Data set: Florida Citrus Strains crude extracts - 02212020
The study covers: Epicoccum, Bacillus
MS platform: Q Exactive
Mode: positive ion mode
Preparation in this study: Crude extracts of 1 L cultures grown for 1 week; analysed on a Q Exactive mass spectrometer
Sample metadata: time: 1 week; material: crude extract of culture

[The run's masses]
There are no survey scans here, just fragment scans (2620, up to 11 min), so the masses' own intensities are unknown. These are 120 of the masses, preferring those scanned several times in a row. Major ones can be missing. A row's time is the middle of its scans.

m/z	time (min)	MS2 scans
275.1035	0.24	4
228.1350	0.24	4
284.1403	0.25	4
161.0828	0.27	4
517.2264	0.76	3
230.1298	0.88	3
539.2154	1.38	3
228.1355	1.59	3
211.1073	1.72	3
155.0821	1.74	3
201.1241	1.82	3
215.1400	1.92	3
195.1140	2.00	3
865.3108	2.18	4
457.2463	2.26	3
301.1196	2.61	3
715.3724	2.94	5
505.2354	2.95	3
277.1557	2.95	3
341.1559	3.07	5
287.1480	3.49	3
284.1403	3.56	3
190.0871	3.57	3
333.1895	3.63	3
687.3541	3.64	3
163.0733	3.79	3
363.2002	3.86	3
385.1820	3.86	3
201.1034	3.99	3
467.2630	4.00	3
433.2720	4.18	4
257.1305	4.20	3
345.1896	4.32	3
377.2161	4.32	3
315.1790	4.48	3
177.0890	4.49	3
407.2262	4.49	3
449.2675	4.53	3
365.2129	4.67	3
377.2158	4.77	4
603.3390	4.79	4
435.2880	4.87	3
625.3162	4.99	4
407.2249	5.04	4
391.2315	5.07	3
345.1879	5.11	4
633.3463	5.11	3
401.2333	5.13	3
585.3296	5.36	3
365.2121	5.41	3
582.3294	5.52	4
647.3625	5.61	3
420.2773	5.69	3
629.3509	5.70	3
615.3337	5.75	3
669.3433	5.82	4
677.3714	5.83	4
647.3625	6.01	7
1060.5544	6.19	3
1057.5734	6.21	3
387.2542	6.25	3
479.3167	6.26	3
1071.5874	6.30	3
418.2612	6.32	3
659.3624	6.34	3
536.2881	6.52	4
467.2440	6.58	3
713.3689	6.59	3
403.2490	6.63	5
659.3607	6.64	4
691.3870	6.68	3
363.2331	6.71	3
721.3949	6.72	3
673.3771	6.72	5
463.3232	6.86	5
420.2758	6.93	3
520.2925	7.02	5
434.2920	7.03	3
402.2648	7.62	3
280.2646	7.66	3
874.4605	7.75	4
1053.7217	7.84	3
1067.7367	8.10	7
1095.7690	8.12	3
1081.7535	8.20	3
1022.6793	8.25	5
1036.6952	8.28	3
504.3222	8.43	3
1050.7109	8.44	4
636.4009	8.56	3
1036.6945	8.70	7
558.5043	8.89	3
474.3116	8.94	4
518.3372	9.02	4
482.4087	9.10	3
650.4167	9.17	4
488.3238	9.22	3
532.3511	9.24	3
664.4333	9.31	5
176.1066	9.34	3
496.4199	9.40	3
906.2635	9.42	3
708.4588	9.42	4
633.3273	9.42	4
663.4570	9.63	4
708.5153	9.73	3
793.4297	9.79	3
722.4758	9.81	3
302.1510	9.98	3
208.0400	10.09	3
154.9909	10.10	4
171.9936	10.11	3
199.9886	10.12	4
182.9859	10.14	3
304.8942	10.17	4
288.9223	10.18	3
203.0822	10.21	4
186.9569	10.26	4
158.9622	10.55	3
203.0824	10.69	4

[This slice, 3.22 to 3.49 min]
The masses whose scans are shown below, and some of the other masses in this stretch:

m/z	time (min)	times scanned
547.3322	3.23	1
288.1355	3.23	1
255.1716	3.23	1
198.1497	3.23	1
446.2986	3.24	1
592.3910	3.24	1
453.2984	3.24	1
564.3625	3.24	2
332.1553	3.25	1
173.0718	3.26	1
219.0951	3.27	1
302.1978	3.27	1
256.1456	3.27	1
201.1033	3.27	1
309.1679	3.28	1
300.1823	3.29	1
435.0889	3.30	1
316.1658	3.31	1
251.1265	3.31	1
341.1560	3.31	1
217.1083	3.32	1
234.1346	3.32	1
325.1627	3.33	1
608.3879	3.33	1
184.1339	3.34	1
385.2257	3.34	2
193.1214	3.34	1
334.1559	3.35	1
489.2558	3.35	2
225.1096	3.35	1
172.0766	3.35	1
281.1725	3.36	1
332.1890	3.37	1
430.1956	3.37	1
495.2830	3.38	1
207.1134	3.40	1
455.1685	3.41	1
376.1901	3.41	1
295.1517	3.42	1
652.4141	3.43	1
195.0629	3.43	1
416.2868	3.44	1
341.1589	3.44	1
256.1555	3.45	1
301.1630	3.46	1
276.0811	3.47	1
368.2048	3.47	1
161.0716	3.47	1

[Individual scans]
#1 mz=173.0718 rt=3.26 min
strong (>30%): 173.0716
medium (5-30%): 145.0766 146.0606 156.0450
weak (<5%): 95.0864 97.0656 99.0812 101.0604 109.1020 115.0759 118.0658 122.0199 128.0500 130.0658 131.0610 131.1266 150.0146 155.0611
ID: Composition C10H9N2O+; not identified further.
Assigned peaks:
- 173.0716 C10H9N2O+ precursor
- 156.0450 C10H6NO+ (NH3 lost)
- 155.0611 C10H7N2+ (H2O lost)
- 146.0606 C9H8NO+ (HCN lost)
- 145.0766 C9H9N2+ (CO lost)
- 131.0610 C8H7N2+ (C2H2O lost)
- 130.0658 C9H8N+ (HNCO lost)
- 128.0500 C9H6N+ (CH3NO lost)
- 118.0658 C8H8N+ (C2HNO lost)

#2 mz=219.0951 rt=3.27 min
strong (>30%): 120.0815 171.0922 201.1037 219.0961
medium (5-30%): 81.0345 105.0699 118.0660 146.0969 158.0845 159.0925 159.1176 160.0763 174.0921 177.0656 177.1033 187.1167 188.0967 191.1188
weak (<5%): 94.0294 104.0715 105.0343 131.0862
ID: Precursor loses CH4S to 171.0922. Small ions: 171.0922 C11H11N2+, 159.1176 C12H15+, 159.0925 C10H11N2+, 146.0969 C10H12N+, 131.0862 C10H11+, 120.0815 C8H10N+, 118.0660 C8H8N+, 105.0699 C8H9+, 104.0715 C4H10NO2+.

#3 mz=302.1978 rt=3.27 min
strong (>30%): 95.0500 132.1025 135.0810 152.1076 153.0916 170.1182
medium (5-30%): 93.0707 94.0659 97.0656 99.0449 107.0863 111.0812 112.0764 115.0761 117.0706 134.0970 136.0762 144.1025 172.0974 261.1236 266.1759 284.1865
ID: Likely formula C15H27NO5 ([M+H]+, ion C15H28NO5+).
Assigned peaks:
- 284.1865 C15H26NO4+ (H2O lost)
- 266.1759 C15H24NO3+ (2 H2O lost)
- 172.0974 C8H14NO3+ (C7H14O2 lost)
- 170.1182 C9H16NO2+ (C6H12O3 lost)
- 153.0916 C9H13O2+ (C6H15NO3 lost)
- 152.1076 C9H14NO+ (C6H14O4 lost)
- 144.1025 C7H14NO2+ (C8H14O3 lost)
- 136.0762 C8H10NO+
- 135.0810 C9H11O+
- 134.0970 C9H12N+
- 132.1025 C6H14NO2+ (C9H14O3 lost)
- 117.0706 C9H9+
- 115.0761 C6H11O2+ (C9H17NO3 lost)
- 112.0764 C6H10NO+ (C9H18O4 lost)
- 111.0812 C7H11O+ (C8H17NO4 lost)
- 107.0863 C8H11+ (C7H17NO5 lost)
- 99.0449 C5H7O2+
- 97.0656 C6H9O+
- 95.0500 C6H7O+
- 94.0659 C6H8N+
- 93.0707 C7H9+

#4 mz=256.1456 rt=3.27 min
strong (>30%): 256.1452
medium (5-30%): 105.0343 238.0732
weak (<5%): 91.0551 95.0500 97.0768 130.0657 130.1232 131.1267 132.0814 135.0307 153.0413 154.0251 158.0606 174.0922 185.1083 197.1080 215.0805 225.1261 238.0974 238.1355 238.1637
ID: Likely formula C15H17N3O ([M+H]+, ion C15H18N3O+).
Assigned peaks:
- 256.1452 C15H18N3O+ precursor
- 238.1355 C15H16N3+ (H2O lost)
- 197.1080 C13H13N2+ (C2H5NO lost)
- 185.1083 C12H13N2+ (C3H5NO lost)
- 174.0922 C11H12NO+ (C4H6N2 lost)
- 158.0606 C10H8NO+ (C5H10N2 lost)
- 132.0814 C9H10N+ (C6H8N2O lost)
- 130.0657 C9H8N+ (C6H10N2O lost)
- 105.0343 C7H5O+ (C8H13N3 lost)
- 97.0768 C5H9N2+ (C10H9NO lost)
- 95.0500 C6H7O+ (C9H11N3 lost)

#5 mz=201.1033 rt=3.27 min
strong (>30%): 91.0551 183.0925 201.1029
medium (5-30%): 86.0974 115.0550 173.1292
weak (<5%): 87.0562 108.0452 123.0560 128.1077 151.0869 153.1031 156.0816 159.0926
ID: Composition C12H13N2O+; not identified further.
Assigned peaks:
- 201.1029 C12H13N2O+ precursor
- 183.0925 C12H11N2+ (H2O lost)
- 115.0550 C9H7+ (C3H6N2O lost)
- 91.0551 C7H7+ (C5H6N2O lost)

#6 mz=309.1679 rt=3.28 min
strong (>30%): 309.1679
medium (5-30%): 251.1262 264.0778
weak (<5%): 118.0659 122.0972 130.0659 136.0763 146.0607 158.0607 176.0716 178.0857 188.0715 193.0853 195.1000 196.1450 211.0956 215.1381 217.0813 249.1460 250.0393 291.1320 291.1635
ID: Precursor loses C2H4O2 to 249.1460. Small ions: 136.0763 C8H10NO+, 130.0659 C9H8N+, 122.0972 C8H12N+.

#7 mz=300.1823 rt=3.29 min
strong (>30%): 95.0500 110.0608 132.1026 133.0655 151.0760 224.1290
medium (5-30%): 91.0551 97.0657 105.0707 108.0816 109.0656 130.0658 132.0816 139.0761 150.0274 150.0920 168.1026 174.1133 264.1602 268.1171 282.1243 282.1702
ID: Best ion formula, uncertain: C15H26NO5+.
Assigned peaks:
- 282.1702 C15H24NO4+ (H2O lost)
- 264.1602 C15H22NO3+ (2 H2O lost)
- 224.1290 C12H18NO3+ (C3H8O2 lost)
- 174.1133 C8H16NO3+ (C7H10O2 lost)
- 168.1026 C9H14NO2+ (C6H12O3 lost)
- 151.0760 C9H11O2+ (C6H15NO3 lost)
- 150.0920 C9H12NO+ (C6H14O4 lost)
- 139.0761 C8H11O2+ (C7H15NO3 lost)
- 133.0655 C9H9O+
- 132.1026 C6H14NO2+ (C9H12O3 lost)
- 132.0816 C9H10N+
- 130.0658 C9H8N+
- 110.0608 C6H8NO+ (C9H18O4 lost)
- 109.0656 C7H9O+ (C8H17NO4 lost)
- 108.0816 C7H10N+ (C8H16O5 lost)
- 105.0707 C8H9+ (C7H17NO5 lost)
- 97.0657 C6H9O+
- 95.0500 C6H7O+
- 91.0551 C7H7+

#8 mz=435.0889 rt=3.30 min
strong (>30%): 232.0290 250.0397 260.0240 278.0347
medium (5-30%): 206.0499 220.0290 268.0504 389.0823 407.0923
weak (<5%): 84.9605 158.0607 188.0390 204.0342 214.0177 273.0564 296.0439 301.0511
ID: Ranked ion formulas (unconfirmed): C19H19N2O8S+ 0.24.

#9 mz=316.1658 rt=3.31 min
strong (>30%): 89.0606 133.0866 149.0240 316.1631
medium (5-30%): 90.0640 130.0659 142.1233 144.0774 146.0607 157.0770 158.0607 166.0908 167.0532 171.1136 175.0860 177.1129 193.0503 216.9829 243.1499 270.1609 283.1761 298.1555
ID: Precursor loses H2O to 298.1555. Small ions: 171.1136 C8H15N2O2+, 157.0770 C10H9N2+, 144.0774 C5H10N3O2+, 142.1233 C8H16NO+, 133.0866 C6H13O3+, 130.0659 C9H8N+, 89.0606 C4H9O2+.

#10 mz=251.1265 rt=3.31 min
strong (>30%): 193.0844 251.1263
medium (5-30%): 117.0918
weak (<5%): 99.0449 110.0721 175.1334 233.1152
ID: Likely formula C12H20O4 ([M+Na]+, ion C12H20NaO4+).
Assigned peaks:
- 251.1263 C12H20NaO4+ precursor
- 233.1152 C12H18NaO3+ (H2O lost)
- 193.0844 C9H14NaO3+ (C3H6O lost)
- 117.0918 C6H13O2+ (C6H7NaO2 lost)

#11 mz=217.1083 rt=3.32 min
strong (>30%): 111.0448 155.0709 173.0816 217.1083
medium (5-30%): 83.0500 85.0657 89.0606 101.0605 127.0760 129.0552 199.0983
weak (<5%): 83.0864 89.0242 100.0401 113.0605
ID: Composition C10H17O5+; not identified further.
Assigned peaks:
- 217.1083 C10H17O5+ precursor
- 199.0983 C10H15O4+ (H2O lost)
- 173.0816 C8H13O4+ (C2H4O lost)
- 155.0709 C8H11O3+ (C2H6O2 lost)
- 129.0552 C6H9O3+ (C4H8O2 lost)
- 127.0760 C7H11O2+ (C3H6O3 lost)
- 111.0448 C6H7O2+ (C4H10O3 lost)
- 101.0605 C5H9O2+ (C5H8O3 lost)
- 89.0606 C4H9O2+ (C6H8O3 lost)
- 85.0657 C5H9O+ (C5H8O4 lost)
- 83.0500 C5H7O+ (C5H10O4 lost)

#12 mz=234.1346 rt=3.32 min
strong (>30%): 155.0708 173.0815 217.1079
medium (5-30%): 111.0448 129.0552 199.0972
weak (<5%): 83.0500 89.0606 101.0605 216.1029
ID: Composition C10H20NO5+; not identified further.
Assigned peaks:
- 217.1079 C10H17O5+ (NH3 lost)
- 199.0972 C10H15O4+ (H2O + NH3 lost)
- 173.0815 C8H13O4+ (C2H7NO lost)
- 155.0708 C8H11O3+
- 129.0552 C6H9O3+ (C4H11NO2 lost)
- 111.0448 C6H7O2+

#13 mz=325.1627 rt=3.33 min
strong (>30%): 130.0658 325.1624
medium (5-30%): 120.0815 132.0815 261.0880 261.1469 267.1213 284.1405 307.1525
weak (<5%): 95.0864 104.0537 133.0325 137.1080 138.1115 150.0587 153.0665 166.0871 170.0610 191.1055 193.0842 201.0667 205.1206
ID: Best ion formula, uncertain: C13H21N6O4+.
Assigned peaks:
- 325.1624 C13H21N6O4+ precursor
- 307.1525 C13H19N6O3+ (H2O lost)
- 267.1213 C10H15N6O3+ (C3H6O lost)
- 261.1469 C12H17N6O+ (CH2O2 + H2O lost)
- 205.1206 C9H13N6+ (C4H8O4 lost)
- 201.0667 C11H9N2O2+
- 193.0842 C7H9N6O+ (C6H12O3 lost)
- 153.0665 C7H9N2O2+ (C6H12N4O2 lost)
- 132.0815 C9H10N+ (C4H11N5O4 lost)
- 130.0658 C9H8N+ (C4H13N5O4 lost)
- 120.0815 C8H10N+

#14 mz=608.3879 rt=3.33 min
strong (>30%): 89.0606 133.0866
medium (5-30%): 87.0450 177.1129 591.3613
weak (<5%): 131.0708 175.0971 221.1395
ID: C26H54O14, [M+NH4]+: HO-PEG13-OH or an isomer (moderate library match). OCCOCCOCCOCCOCCOCCOCCOCCOCCOCCOCCOCCOCCO.
Assigned peaks:
- 221.1395 C10H21O5+
- 177.1129 C8H17O4+
- 133.0866 C6H13O3+
- 89.0606 C4H9O2+
- 87.0450 C4H7O2+

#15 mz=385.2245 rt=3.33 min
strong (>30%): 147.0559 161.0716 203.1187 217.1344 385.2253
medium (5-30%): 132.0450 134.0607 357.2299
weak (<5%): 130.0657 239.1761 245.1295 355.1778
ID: Best ion formula, uncertain: C21H29N4O3+.
Assigned peaks:
- 385.2253 C21H29N4O3+ precursor
- 357.2299 C20H29N4O2+ (CO lost)
- 217.1344 C13H17N2O+ (C8H12N2O2 lost)
- 203.1187 C12H15N2O+ (C9H14N2O2 lost)
- 161.0716 C9H9N2O+
- 147.0559 C8H7N2O+
- 134.0607 C8H8NO+
- 132.0450 C8H6NO+

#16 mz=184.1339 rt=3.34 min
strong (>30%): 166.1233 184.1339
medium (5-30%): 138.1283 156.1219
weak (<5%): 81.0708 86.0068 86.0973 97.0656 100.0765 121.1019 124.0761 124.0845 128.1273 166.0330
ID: Likely formula C10H17NO2 ([M+H]+, ion C10H18NO2+).
Assigned peaks:
- 184.1339 C10H18NO2+ precursor
- 166.1233 C10H16NO+ (H2O lost)
- 138.1283 C9H16N+ (CH2O2 lost)
- 81.0708 C6H9+ (C4H9NO2 lost)

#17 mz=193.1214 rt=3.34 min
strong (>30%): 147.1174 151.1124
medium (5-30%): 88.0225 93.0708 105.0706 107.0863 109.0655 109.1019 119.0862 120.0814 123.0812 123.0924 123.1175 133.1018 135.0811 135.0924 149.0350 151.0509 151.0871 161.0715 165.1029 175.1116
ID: Precursor loses H2O to 175.1116. Small ions: 165.1029 C9H13N2O+, 151.1124 C10H15O+, 151.0871 C8H11N2O+, 147.1174 C11H15+, 135.0924 C8H11N2+, 135.0811 C9H11O+, 133.1018 C10H13+, 123.1175 C9H15+, 123.0924 C7H11N2+, 123.0812 C8H11O+, 120.0814 C8H10N+, 119.0862 C9H11+, 109.1019 C8H13+, 109.0655 C7H9O+, 107.0863 C8H11+, 105.0706 C8H9+, 93.0708 C7H9+.

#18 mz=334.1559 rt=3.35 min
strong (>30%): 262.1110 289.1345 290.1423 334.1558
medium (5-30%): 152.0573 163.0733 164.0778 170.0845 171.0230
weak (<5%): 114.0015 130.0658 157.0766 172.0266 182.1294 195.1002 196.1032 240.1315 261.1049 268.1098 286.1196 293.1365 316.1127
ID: Best ion formula, uncertain: C20H20N3O2+.
Structure candidates for C20H19N3O2 [M+H]+, most likely first:
- COc1ccc2[nH]c3c(c2c1)CCNC31C(=O)N(C)c2ccccc21 0.07
- 1-(4-ethylphenyl)-1-(4-pyridin-4-yloxyphenyl)urea, CCc1ccc(N(C(N)=O)c2ccc(Oc3ccncc3)cc2)cc1 0.05
- none of these 0.88
Assigned peaks:
- 334.1558 C20H20N3O2+ precursor
- 290.1423 C19H18N2O+•
- 289.1345 C19H17N2O+ (CH3NO lost)
- 262.1110 C17H14N2O+•
- 170.0845 C11H10N2+•
- 157.0766 C10H9N2+ (C10H11NO2 lost)

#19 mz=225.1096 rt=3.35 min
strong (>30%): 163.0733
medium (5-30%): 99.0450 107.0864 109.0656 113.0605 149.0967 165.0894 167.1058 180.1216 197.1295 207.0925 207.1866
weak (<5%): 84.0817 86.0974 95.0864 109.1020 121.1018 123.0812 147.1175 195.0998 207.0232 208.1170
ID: Precursor loses C2H4O2 to 165.0894. Small ions: 113.0605 C6H9O2+, 99.0450 C5H7O2+.

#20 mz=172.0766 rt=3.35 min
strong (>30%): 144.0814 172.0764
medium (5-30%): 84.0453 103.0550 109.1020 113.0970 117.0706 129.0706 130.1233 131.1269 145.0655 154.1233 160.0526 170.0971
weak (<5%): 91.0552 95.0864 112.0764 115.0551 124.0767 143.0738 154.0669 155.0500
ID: Likely formula C11H9NO ([M+H]+, ion C11H10NO+).
Assigned peaks:
- 172.0764 C11H10NO+ precursor
- 155.0500 C11H7O+ (NH3 lost)
- 145.0655 C10H9O+ (HCN lost)
- 144.0814 C10H10N+ (CO lost)
- 143.0738 C10H9N+•
- 129.0706 C10H9+ (HNCO lost)
- 117.0706 C9H9+ (C2HNO lost)
- 115.0551 C9H7+ (C2H3NO lost)
- 103.0550 C8H7+ (C3H3NO lost)
- 91.0552 C7H7+ (C4H3NO lost)
- 84.0453 C4H6NO+ (C7H4 lost)

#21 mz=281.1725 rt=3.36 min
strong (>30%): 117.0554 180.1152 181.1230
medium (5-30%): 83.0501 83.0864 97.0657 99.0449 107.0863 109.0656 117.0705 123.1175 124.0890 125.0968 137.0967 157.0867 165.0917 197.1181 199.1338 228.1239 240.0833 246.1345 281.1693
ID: Precursor loses H2O + NH3 to 246.1345. Small ions: 157.0867 C8H13O3+, 125.0968 C8H13O+, 123.1175 C9H15+, 117.0554 C5H9O3+, 99.0449 C5H7O2+, 97.0657 C6H9O+, 83.0864 C6H11+, 83.0501 C5H7O+. Ranked ion formulas (unconfirmed): C11H25N2O6+ 0.46.

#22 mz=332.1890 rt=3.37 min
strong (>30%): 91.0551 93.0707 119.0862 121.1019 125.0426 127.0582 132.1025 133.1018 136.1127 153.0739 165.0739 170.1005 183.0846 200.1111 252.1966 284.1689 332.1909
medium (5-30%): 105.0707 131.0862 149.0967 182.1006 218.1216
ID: Ranked ion formulas (unconfirmed): C16H30NO4S+ 0.79. If right, neutral C16H29NO4S, [M+H]+. Under C16H30NO4S+: peaks explained: 284.1689 C15H26NO2S+, 252.1966 C15H26NO2+, 218.1216 C10H20NO2S+, 200.1111 C10H18NOS+, 183.0846 C10H15OS+, 182.1006 C10H16NS+, 170.1005 C9H16NS+, 165.0739 C10H13S+, 153.0739 C9H13S+, 149.0967 C10H13O+, 136.1127 C9H14N+, 133.1018 C10H13+, 132.1025 C6H14NO2+, 131.0862 C10H11+, 127.0582 C7H11S+, 125.0426 C7H9S+, 121.1019 C9H13+, 119.0862 C9H11+, 105.0707 C8H9+, 93.0707 C7H9+, 91.0551 C7H7+.

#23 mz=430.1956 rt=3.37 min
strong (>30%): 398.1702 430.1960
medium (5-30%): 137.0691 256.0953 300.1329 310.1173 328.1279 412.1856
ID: Precursor loses H2O to 412.1856, CH4O to 398.1702. Ranked ion formulas (unconfirmed): C20H29N3NaO6+ 0.24.

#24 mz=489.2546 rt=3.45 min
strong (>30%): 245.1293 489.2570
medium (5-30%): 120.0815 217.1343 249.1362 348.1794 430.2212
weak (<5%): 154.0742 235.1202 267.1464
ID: Possibly a dimer of the ion at 245.1293. Small ions: 120.0815 C8H10N+. Ranked ion formulas (unconfirmed): C19H38N4NaO9+ 0.14.

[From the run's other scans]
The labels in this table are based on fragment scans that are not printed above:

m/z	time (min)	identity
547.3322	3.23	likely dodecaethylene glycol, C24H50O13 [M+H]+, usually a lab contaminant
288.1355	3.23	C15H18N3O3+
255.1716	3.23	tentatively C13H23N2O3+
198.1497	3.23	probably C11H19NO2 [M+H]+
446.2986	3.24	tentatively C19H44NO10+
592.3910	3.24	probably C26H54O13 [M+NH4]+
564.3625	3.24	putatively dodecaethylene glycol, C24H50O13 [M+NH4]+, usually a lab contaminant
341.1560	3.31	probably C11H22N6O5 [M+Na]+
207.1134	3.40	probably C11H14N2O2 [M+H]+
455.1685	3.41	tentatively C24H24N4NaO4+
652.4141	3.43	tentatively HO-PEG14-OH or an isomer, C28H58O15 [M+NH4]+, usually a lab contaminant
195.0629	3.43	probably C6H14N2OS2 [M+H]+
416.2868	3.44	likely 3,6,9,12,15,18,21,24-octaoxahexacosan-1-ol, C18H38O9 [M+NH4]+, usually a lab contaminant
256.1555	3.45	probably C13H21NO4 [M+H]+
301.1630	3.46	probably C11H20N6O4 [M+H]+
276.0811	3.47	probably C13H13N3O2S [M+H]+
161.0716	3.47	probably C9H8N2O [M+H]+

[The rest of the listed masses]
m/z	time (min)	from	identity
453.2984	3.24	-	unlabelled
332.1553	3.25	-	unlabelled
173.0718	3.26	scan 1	C10H9N2O+
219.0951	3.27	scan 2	unlabelled
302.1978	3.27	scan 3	probably C15H27NO5 [M+H]+
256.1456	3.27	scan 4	probably C15H17N3O [M+H]+
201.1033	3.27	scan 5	C12H13N2O+
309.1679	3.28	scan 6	unlabelled
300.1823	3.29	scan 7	tentatively C15H26NO5+
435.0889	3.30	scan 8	unlabelled
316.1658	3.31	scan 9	unlabelled
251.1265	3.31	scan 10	probably C12H20O4 [M+Na]+
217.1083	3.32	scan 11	C10H17O5+
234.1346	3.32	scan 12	C10H20NO5+
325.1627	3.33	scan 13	tentatively C13H21N6O4+
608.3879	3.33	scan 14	tentatively HO-PEG13-OH or an isomer, C26H54O14 [M+NH4]+, usually a lab contaminant
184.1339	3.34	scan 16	probably C10H17NO2 [M+H]+
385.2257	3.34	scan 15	tentatively C21H29N4O3+
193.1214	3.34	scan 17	unlabelled
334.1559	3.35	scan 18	tentatively C20H20N3O2+
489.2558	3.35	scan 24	unlabelled
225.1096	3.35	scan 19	unlabelled
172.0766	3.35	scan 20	probably C11H9NO [M+H]+
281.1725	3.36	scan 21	unlabelled
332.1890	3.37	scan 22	unlabelled
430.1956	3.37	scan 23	unlabelled
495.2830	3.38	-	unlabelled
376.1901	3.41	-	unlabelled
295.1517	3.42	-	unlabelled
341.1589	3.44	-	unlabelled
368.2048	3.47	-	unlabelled